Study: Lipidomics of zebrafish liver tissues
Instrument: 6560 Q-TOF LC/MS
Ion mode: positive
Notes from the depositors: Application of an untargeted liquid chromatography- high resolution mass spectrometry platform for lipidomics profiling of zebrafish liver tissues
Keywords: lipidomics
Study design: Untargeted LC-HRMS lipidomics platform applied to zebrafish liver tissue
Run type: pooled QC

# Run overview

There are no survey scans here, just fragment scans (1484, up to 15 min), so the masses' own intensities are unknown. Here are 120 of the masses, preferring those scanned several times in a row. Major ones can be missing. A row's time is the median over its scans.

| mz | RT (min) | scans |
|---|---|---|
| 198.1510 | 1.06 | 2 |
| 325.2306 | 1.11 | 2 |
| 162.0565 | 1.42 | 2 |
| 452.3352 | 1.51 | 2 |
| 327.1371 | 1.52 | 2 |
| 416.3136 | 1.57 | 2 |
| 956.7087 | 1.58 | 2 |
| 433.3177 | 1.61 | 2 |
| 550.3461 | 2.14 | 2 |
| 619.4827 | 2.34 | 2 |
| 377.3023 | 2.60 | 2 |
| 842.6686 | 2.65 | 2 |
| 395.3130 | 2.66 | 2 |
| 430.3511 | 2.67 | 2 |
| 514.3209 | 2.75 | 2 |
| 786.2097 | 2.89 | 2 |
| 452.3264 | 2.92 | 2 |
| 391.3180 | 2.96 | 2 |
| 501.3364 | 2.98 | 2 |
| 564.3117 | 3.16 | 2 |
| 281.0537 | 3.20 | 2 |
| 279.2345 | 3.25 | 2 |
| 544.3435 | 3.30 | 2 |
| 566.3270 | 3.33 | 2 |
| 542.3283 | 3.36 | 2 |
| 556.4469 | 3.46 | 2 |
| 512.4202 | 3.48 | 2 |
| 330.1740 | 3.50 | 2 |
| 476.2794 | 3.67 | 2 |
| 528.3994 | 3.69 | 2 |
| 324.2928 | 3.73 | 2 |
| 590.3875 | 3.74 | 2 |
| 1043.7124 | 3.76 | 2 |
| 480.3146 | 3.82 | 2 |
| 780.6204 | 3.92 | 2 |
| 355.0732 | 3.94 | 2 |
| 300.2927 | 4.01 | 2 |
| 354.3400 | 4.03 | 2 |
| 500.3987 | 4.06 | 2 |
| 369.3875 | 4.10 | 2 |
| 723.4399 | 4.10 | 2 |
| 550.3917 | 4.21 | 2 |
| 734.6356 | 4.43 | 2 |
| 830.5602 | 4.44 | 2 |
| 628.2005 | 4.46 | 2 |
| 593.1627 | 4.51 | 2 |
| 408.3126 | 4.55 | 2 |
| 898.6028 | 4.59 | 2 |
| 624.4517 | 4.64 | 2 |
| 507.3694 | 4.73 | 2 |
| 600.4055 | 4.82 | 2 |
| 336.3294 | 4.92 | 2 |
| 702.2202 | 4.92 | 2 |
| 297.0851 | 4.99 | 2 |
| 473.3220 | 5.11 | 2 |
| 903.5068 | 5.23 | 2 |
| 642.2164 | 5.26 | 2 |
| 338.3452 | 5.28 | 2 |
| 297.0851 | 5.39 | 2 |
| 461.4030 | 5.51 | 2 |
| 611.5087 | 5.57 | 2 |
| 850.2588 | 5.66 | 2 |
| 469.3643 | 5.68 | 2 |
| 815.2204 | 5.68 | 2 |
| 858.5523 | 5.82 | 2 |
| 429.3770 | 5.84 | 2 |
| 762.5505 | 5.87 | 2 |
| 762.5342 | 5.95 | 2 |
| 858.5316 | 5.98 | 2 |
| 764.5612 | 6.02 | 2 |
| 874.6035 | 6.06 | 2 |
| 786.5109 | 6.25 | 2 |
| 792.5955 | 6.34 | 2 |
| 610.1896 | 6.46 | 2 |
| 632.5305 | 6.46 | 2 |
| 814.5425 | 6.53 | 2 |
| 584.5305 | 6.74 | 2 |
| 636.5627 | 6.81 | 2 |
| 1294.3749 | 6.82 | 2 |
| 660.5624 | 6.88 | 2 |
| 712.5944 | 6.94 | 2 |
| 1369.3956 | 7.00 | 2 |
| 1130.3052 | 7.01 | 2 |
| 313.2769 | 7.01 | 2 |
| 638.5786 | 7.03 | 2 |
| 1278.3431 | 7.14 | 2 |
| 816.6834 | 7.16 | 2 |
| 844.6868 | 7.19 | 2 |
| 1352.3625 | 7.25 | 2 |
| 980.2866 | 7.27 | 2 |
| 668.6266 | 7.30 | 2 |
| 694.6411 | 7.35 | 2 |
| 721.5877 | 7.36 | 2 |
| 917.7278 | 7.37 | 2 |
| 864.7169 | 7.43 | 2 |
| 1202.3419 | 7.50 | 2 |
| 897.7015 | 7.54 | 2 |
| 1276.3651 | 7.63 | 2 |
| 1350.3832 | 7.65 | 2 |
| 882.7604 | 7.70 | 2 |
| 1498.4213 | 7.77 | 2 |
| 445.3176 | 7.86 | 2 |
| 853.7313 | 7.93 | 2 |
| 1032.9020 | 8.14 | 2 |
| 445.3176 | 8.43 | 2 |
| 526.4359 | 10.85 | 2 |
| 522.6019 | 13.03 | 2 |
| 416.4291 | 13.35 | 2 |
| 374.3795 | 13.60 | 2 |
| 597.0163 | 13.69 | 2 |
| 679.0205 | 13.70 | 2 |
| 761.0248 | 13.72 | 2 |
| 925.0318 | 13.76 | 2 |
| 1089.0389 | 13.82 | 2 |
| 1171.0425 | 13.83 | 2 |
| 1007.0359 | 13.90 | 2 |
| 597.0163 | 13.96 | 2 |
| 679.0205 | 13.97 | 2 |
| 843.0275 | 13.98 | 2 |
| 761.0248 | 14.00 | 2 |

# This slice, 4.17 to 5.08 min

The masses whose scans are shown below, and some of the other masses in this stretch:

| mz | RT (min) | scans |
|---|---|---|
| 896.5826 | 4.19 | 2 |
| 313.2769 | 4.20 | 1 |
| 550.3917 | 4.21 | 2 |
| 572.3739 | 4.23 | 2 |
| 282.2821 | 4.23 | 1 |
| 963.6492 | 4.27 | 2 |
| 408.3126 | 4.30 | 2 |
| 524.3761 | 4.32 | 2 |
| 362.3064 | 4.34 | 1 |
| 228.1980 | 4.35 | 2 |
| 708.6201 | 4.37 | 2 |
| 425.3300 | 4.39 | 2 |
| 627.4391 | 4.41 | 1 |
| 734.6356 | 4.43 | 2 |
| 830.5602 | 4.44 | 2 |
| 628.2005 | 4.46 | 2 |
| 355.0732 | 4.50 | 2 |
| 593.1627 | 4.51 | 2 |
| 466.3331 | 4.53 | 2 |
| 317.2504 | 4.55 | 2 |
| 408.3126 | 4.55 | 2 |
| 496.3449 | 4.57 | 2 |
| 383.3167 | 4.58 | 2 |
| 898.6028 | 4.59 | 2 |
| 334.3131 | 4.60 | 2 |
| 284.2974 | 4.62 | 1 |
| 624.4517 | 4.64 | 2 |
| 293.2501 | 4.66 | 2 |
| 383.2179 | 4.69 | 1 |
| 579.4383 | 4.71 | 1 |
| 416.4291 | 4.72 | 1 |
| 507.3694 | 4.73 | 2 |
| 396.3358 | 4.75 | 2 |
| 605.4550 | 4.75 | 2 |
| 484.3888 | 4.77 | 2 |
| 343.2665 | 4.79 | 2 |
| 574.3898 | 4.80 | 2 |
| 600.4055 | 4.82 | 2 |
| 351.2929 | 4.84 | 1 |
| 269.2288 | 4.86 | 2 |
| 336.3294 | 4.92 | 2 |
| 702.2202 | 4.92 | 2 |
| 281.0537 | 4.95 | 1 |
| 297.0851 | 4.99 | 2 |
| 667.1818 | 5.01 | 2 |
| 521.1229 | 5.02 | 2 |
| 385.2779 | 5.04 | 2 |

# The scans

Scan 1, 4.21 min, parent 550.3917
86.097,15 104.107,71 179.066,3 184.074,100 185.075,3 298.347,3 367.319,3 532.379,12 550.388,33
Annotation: [M+H]+ of LPC 20:1, C28H56NO7P (rule-based lipid annotation).
Peak formulas, by exact mass:
  86.097 C5H12N+
  104.107 C5H14NO+
  184.074 C5H15NO4P+
  550.388 C28H57NO7P+ precursor

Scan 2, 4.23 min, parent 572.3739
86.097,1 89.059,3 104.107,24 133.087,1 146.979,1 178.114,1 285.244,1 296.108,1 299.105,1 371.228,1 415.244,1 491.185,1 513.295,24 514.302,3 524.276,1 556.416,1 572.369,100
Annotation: Comes out with scan 1, and together they fit one molecule, C28H56NO7P, as [M+H]+ there and [M+Na]+ here. The ion is then C28H56NNaO7P+.
Peak formulas, by exact mass:
  86.097 C5H12N+
  104.107 C5H14NO+
  513.295 C25H47NaO7P+ (loss of C3H9N)
  572.369 C28H56NNaO7P+ precursor

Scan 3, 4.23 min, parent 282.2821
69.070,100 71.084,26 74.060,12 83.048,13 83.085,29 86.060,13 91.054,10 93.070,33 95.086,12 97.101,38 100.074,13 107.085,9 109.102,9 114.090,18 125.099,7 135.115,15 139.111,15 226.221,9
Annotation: A weak lead: FA 18:1 amide, C18H35NO, [M+H]+. (p = 0.58).
Peak formulas, by exact mass:
  69.070 C5H9+
  74.060 C3H8NO+
  83.085 C6H11+
  86.060 C4H8NO+
  91.054 C7H7+
  93.070 C7H9+
  95.086 C7H11+
  97.101 C7H13+
  107.085 C8H11+
  114.090 C6H12NO+
  139.111 C9H15O+

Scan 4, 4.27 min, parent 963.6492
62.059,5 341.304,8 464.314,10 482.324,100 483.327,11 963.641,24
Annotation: Ion formula C46H97N2O14P2+; adduct and structure open. (p = 0.95). Likely class: Glycerophospholipids.
Peak formulas, by exact mass:
  62.059 C2H8NO+
  341.304 C21H41O3+
  963.641 C46H97N2O14P2+ precursor

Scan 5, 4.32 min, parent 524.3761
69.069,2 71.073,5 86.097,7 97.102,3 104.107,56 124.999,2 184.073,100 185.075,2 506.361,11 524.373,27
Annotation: LPC 18:0, C26H54NO7P, [M+H]+; lysophosphatidylcholine by its class-specific fragments.
Peak formulas, by exact mass:
  86.097 C5H12N+
  104.107 C5H14NO+
  184.073 C5H15NO4P+
  524.373 C26H55NO7P+ precursor

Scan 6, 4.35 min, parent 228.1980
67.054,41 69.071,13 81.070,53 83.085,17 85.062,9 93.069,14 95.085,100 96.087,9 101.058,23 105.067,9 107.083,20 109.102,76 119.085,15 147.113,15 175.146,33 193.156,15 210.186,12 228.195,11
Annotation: Ion formula C13H26NO2+; adduct and structure open. A better scan would help confirm this. (p = 0.98).
Peak formulas, by exact mass:
  67.054 C5H7+
  81.070 C6H9+
  83.085 C6H11+
  93.069 C7H9+
  95.085 C7H11+
  119.085 C9H11+
  228.195 C13H26NO2+ precursor

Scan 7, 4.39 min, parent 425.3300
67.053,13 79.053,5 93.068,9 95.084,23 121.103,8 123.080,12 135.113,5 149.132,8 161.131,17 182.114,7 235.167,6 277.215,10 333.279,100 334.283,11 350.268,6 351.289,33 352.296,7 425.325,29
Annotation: Likely formula C25H44O5 ([M+H]+, ion C25H45O5+). A better scan would help confirm this. (p = 0.72).
Peak formulas, by exact mass:
  67.053 C5H7+
  95.084 C7H11+
  123.080 C8H11O+
  149.132 C11H17+
  161.131 C12H17+
  277.215 C18H29O2+
  333.279 C22H37O2+ (loss of C3H8O3)
  351.289 C22H39O3+ (loss of C3H6O2)
  425.325 C25H45O5+ precursor

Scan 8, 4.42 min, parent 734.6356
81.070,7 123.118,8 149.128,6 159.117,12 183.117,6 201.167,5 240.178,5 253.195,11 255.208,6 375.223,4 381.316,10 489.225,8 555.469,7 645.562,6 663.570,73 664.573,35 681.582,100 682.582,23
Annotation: Likely formula C45H80O6 ([M+NH4]+, ion C45H84NO6+). (p = 0.81). Likely class: Steroids and steroid derivatives.
Peak formulas, by exact mass:
  81.070 C6H9+
  123.118 C9H15+
  159.117 C12H15+
  183.117 C14H15+
  253.195 C19H25+
  663.570 C45H75O3+
  681.582 C45H77O4+ (loss of 2 H2O + NH3)

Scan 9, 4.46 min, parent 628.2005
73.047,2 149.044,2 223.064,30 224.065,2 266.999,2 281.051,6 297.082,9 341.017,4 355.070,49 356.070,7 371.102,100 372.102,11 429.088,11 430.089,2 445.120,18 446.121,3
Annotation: Likely siloxane background ion. (p = 0.95)

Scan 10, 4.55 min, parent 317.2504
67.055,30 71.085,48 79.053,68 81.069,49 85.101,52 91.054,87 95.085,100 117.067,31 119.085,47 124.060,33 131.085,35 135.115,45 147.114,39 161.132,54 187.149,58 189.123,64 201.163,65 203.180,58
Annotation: Ion formula C21H33O2+; adduct and structure open. (p = 1.00).
Peak formulas, by exact mass:
  67.055 C5H7+
  71.085 C5H11+
  79.053 C6H7+
  81.069 C6H9+
  85.101 C6H13+
  91.054 C7H7+
  95.085 C7H11+
  119.085 C9H11+
  131.085 C10H11+
  161.132 C12H17+
  201.163 C15H21+
Ranked candidates for C21H32O2 [M+H]+:
  Cyclopregnol, CC(=O)C1CCC2C3CC(O)C45CC4CCC5(C)C3CCC12C: 0.07
  COC(=O)C1(C)CCCC2(C)C3=C(CCC12)CC(=C(C)C)CC3: 0.04
  COC(=O)C1(C)CCCC2(C)C3CC4C5CC3(CCC12)CC45C: 0.04
  other: 0.85

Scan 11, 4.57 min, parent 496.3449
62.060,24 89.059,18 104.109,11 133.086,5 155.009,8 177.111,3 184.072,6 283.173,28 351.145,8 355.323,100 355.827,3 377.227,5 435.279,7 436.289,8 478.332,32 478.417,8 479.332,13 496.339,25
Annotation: Ion formula C24H51NO7P+; adduct and structure open. A better scan would help confirm this.

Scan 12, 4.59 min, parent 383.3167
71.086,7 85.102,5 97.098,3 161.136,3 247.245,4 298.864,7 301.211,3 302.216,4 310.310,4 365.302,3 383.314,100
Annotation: Best ion formula, uncertain: C21H44NaO4+. This ion alone may not settle the call.

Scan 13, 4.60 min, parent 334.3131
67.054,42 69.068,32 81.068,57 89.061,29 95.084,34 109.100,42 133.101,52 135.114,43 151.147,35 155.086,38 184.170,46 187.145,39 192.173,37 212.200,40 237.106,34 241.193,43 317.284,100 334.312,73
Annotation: Losses from the precursor: NH3 to 317.284. By mass alone: 133.101 C10H13+, 67.054 C5H7+.

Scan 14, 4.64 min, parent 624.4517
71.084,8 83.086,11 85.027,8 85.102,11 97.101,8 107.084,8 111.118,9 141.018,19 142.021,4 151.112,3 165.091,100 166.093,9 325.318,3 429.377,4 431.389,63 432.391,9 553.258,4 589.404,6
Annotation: Likely formula C35H58O8 ([M+NH4]+, ion C35H62NO8+). A better scan would help confirm this. (p = 0.79).
Peak formulas, by exact mass:
  71.084 C5H11+
  83.086 C6H11+
  85.102 C6H13+
  97.101 C7H13+
  141.018 C6H5O4+
  165.091 C10H13O2+
  431.389 C29H51O2+
Ranked candidates for C35H58O8 [M+NH4]+:
  Cc1c(C)c2c(c(C)c1OC1OC(C(=O)O)C(O)C(O)C1O)CCC(C)(CCCC(C)CCCC(C)CCCC(C)C)O2 (in silico): 0.16
  other: 0.84

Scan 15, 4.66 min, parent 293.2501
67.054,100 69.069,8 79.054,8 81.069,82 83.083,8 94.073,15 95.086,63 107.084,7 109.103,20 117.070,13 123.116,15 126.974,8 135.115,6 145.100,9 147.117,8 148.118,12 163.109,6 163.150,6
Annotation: Ion formula C19H33O2+; adduct and structure open. A better scan would help confirm this. (p = 0.95).
Peak formulas, by exact mass:
  67.054 C5H7+
  69.069 C5H9+
  79.054 C6H7+
  81.069 C6H9+
  95.086 C7H11+
  117.070 C9H9+
  123.116 C9H15+
  145.100 C11H13+
  147.117 C11H15+
Ranked candidates for C19H32O2 [M+H]+:
  CC(=O)OCCCC(C)C1CCC(C)C2CCC(C)=CC21: 0.12
  Farnesyl butanoate, CCCC(=O)OCC=C(C)CCC=C(C)CCC=C(C)C: 0.10
  Androstane-3,17-diol, CC12CCC3C(CCC4CC(O)CCC43C)C1CCC2O: 0.05
  other: 0.73

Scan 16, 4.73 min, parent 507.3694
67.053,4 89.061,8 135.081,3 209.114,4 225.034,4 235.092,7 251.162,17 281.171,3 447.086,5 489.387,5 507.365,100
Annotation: Best ion formula, uncertain: C28H52NaO6+. A better scan would help confirm this. (p = 0.72).
Peak formulas, by exact mass:
  67.053 C5H7+
  135.081 C9H11O+
  209.114 C10H18NaO3+
  251.162 C13H24NaO3+
  281.171 C14H26NaO4+
  507.365 C28H52NaO6+ precursor

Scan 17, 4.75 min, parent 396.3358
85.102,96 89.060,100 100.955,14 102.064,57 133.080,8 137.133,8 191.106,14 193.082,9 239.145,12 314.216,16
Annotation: [M+NH4]+ of C20H42O6; a weak lead is 2-[2-[2-[2-(2-decoxyethoxy)ethoxy]ethoxy]ethoxy]ethanol, CCCCCCCCCCOCCOCCOCCOCCOCCO or something close to it. (p = 0.58).
Peak formulas, by exact mass:
  85.102 C6H13+
  89.060 C4H9O2+
  137.133 C10H17+

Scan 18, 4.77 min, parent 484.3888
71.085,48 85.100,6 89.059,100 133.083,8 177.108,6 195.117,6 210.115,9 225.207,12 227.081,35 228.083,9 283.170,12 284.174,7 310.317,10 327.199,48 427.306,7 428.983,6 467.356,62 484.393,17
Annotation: Likely formula C24H50O8 ([M+NH4]+, ion C24H54NO8+). A better scan would help confirm this. (p = 0.88).
Peak formulas, by exact mass:
  71.085 C5H11+
  89.059 C4H9O2+
  467.356 C24H51O8+ (loss of NH3)
Ranked candidates for C24H50O8 [M+NH4]+:
  CCCCCCCCCCOCCOCCOCCOCCOCCOCCOCCO: 0.25
  CCCCCC(CCC)COCCOCCOCCOCCOCCOCCOCCO: 0.04
  CCCCCCCCC(C)OCCOCCOCCOCCOCCOCCOCCO (in silico): 0.04
  other: 0.67

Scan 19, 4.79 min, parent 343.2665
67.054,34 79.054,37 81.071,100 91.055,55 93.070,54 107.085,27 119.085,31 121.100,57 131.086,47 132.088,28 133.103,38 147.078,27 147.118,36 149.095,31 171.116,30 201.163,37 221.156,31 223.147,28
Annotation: Best ion formula, uncertain: C23H35O2+.

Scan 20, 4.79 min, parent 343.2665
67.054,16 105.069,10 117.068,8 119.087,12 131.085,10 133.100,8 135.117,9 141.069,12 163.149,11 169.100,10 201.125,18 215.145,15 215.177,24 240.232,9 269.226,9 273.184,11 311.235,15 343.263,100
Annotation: Best ion formula, uncertain: C23H35O2+.

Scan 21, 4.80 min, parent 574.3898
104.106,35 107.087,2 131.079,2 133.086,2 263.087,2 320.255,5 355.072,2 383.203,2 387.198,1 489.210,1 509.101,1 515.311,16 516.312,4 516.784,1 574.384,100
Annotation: Probably LPC 20:0, C28H58NO7P, as [M+Na]+. A better scan would help confirm this. (p = 0.73).
Peak formulas, by exact mass:
  104.106 C5H14NO+
  320.255 C18H35NNaO2+
  574.384 C28H58NNaO7P+ precursor

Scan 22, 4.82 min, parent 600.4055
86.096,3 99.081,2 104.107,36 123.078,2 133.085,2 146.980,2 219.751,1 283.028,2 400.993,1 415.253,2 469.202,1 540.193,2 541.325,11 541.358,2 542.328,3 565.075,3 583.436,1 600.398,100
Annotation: Likely formula C30H60NO7P ([M+Na]+, ion C30H60NNaO7P+). (p = 0.82).
Peak formulas, by exact mass:
  86.096 C5H12N+
  104.107 C5H14NO+
  123.078 C6H12NaO+
  541.325 C27H51NaO7P+ (loss of C3H9N)
  600.398 C30H60NNaO7P+ precursor

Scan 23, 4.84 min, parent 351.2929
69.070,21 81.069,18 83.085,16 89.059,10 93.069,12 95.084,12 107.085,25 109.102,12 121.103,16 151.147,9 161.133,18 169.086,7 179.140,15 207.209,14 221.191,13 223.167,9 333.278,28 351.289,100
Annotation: Ion formula C22H39O3+; adduct and structure open. (p = 0.99).
Peak formulas, by exact mass:
  69.070 C5H9+
  81.069 C6H9+
  83.085 C6H11+
  93.069 C7H9+
  107.085 C8H11+
  151.147 C11H19+
  161.133 C12H17+
  169.086 C9H13O3+
  333.278 C22H37O2+ (loss of H2O)
  351.289 C22H39O3+ precursor

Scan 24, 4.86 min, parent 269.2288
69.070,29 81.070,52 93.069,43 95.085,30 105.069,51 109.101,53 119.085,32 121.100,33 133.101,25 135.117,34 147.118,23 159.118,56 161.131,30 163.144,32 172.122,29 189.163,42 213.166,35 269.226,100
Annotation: Ion formula C20H29+; adduct and structure open. (p = 0.95).
Peak formulas, by exact mass:
  69.070 C5H9+
  81.070 C6H9+
  93.069 C7H9+
  95.085 C7H11+
  105.069 C8H9+
  109.101 C8H13+
  119.085 C9H11+
  121.100 C9H13+
  133.101 C10H13+
  135.117 C10H15+
  161.131 C12H17+
  189.163 C14H21+ (loss of C6H8)
  269.226 C20H29+ precursor

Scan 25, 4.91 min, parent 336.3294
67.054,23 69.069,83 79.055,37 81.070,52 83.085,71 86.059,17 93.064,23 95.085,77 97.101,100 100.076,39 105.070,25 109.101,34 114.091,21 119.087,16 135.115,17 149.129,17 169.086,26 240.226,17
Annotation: Best ion formula, uncertain: C22H42NO+. (p = 0.80).
Peak formulas, by exact mass:
  67.054 C5H7+
  69.069 C5H9+
  79.055 C6H7+
  81.070 C6H9+
  83.085 C6H11+
  86.059 C4H8NO+
  95.085 C7H11+
  97.101 C7H13+
  105.070 C8H9+
  109.101 C8H13+
  114.091 C6H12NO+

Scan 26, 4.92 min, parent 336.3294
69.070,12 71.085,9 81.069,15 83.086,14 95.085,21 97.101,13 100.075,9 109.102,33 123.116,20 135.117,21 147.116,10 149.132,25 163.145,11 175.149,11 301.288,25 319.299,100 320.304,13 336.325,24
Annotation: Ion formula C22H42NO+; adduct and structure open. (p = 0.97).
Peak formulas, by exact mass:
  69.070 C5H9+
  71.085 C5H11+
  81.069 C6H9+
  83.086 C6H11+
  95.085 C7H11+
  97.101 C7H13+
  100.075 C5H10NO+
  109.102 C8H13+
  123.116 C9H15+
  135.117 C10H15+
  147.116 C11H15+
  149.132 C11H17+
  301.288 C22H37+ (loss of H2O + NH3)
  319.299 C22H39O+ (loss of NH3)
  336.325 C22H42NO+ precursor

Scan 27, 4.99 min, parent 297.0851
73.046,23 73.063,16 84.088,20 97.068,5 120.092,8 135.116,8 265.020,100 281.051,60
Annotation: Likely siloxane background ion. (p = 0.95)

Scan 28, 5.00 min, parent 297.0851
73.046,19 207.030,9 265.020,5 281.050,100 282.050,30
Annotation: Likely siloxane background ion. (p = 0.71)

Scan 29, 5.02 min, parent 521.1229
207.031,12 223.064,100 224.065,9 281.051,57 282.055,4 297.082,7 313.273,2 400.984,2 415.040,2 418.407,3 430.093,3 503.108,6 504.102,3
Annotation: Likely siloxane background ion. (p = 0.95)

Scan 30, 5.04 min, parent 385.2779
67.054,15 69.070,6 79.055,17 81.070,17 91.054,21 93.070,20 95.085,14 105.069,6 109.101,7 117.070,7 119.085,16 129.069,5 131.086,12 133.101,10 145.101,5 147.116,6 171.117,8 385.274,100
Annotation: Ion formula C25H37O3+; adduct and structure open. (p = 1.00).
Peak formulas, by exact mass:
  67.054 C5H7+
  69.070 C5H9+
  79.055 C6H7+
  81.070 C6H9+
  91.054 C7H7+
  93.070 C7H9+
  95.085 C7H11+
  105.069 C8H9+
  109.101 C8H13+
  117.070 C9H9+
  119.085 C9H11+
  129.069 C10H9+
  131.086 C10H11+
  133.101 C10H13+
  145.101 C11H13+
  147.116 C11H15+
  171.117 C13H15+
  385.274 C25H37O3+ precursor

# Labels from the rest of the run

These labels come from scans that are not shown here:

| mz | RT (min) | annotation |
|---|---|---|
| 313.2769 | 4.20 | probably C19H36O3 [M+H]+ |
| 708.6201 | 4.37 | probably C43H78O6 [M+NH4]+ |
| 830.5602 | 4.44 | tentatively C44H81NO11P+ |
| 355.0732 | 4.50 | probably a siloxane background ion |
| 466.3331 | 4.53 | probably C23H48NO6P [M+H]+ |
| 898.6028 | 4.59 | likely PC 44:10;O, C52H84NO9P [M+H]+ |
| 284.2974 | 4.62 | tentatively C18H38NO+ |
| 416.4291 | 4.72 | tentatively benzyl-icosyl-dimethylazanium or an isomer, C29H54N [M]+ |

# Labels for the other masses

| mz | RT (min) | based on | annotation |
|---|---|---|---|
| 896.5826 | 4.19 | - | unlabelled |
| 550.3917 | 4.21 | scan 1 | LPC 20:1, C28H56NO7P [M+H]+ |
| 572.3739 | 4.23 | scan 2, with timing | probably [M+Na]+ of the molecule that gives 550.3917 (LPC 20:1) |
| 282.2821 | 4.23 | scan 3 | tentatively FA 18:1 amide, C18H35NO [M+H]+, usually a lab contaminant |
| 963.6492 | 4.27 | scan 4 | C46H97N2O14P2+ |
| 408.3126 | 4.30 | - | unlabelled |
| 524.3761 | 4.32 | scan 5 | LPC 18:0, C26H54NO7P [M+H]+ |
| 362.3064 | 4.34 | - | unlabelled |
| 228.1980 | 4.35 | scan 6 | probably C13H26NO2+ |
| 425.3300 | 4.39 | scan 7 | probably C25H44O5 [M+H]+ |
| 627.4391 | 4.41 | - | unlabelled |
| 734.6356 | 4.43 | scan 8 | probably C45H80O6 [M+NH4]+ |
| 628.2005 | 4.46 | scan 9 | probably a siloxane background ion |
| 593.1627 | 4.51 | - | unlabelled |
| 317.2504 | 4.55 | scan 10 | C21H33O2+ |
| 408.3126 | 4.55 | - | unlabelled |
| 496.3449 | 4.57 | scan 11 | probably C24H51NO7P+ |
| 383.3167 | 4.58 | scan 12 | tentatively C21H44NaO4+ |
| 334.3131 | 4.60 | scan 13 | unlabelled |
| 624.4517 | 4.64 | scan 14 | probably C35H58O8 [M+NH4]+ |
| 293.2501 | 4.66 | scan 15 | probably C19H33O2+ |
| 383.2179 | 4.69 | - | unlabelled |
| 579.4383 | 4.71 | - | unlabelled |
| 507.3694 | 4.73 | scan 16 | tentatively C28H52NaO6+ |
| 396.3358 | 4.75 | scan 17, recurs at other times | tentatively 2-[2-[2-[2-(2-decoxyethoxy)ethoxy]ethoxy]ethoxy]ethanol or an isomer, C20H42O6 [M+NH4]+, usually a lab contaminant (perhaps background, or a peak's tail) |
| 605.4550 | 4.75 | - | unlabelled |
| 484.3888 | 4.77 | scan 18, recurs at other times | probably C24H50O8 [M+NH4]+ (perhaps background, or a peak's tail) |
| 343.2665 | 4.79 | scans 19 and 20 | tentatively C23H35O2+ |
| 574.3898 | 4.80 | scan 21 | likely LPC 20:0, C28H58NO7P [M+Na]+ |
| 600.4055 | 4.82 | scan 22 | probably C30H60NO7P [M+Na]+ |
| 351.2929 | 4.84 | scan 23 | C22H39O3+ |
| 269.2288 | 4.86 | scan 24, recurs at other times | C20H29+ (perhaps background, or a peak's tail) |
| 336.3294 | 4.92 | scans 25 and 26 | tentatively C22H42NO+ |
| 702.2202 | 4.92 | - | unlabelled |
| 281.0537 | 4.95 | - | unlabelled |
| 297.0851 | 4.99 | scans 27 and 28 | probably a siloxane background ion |
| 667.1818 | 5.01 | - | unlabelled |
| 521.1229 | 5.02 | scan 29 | probably a siloxane background ion |
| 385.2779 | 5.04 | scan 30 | C25H37O3+ |

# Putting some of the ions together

- At 4.21 min, 2 masses probably come from one molecule, LPC 20:1 (C28H56NO7P): 550.3917 [M+H]+ and 572.3739 [M+Na]+.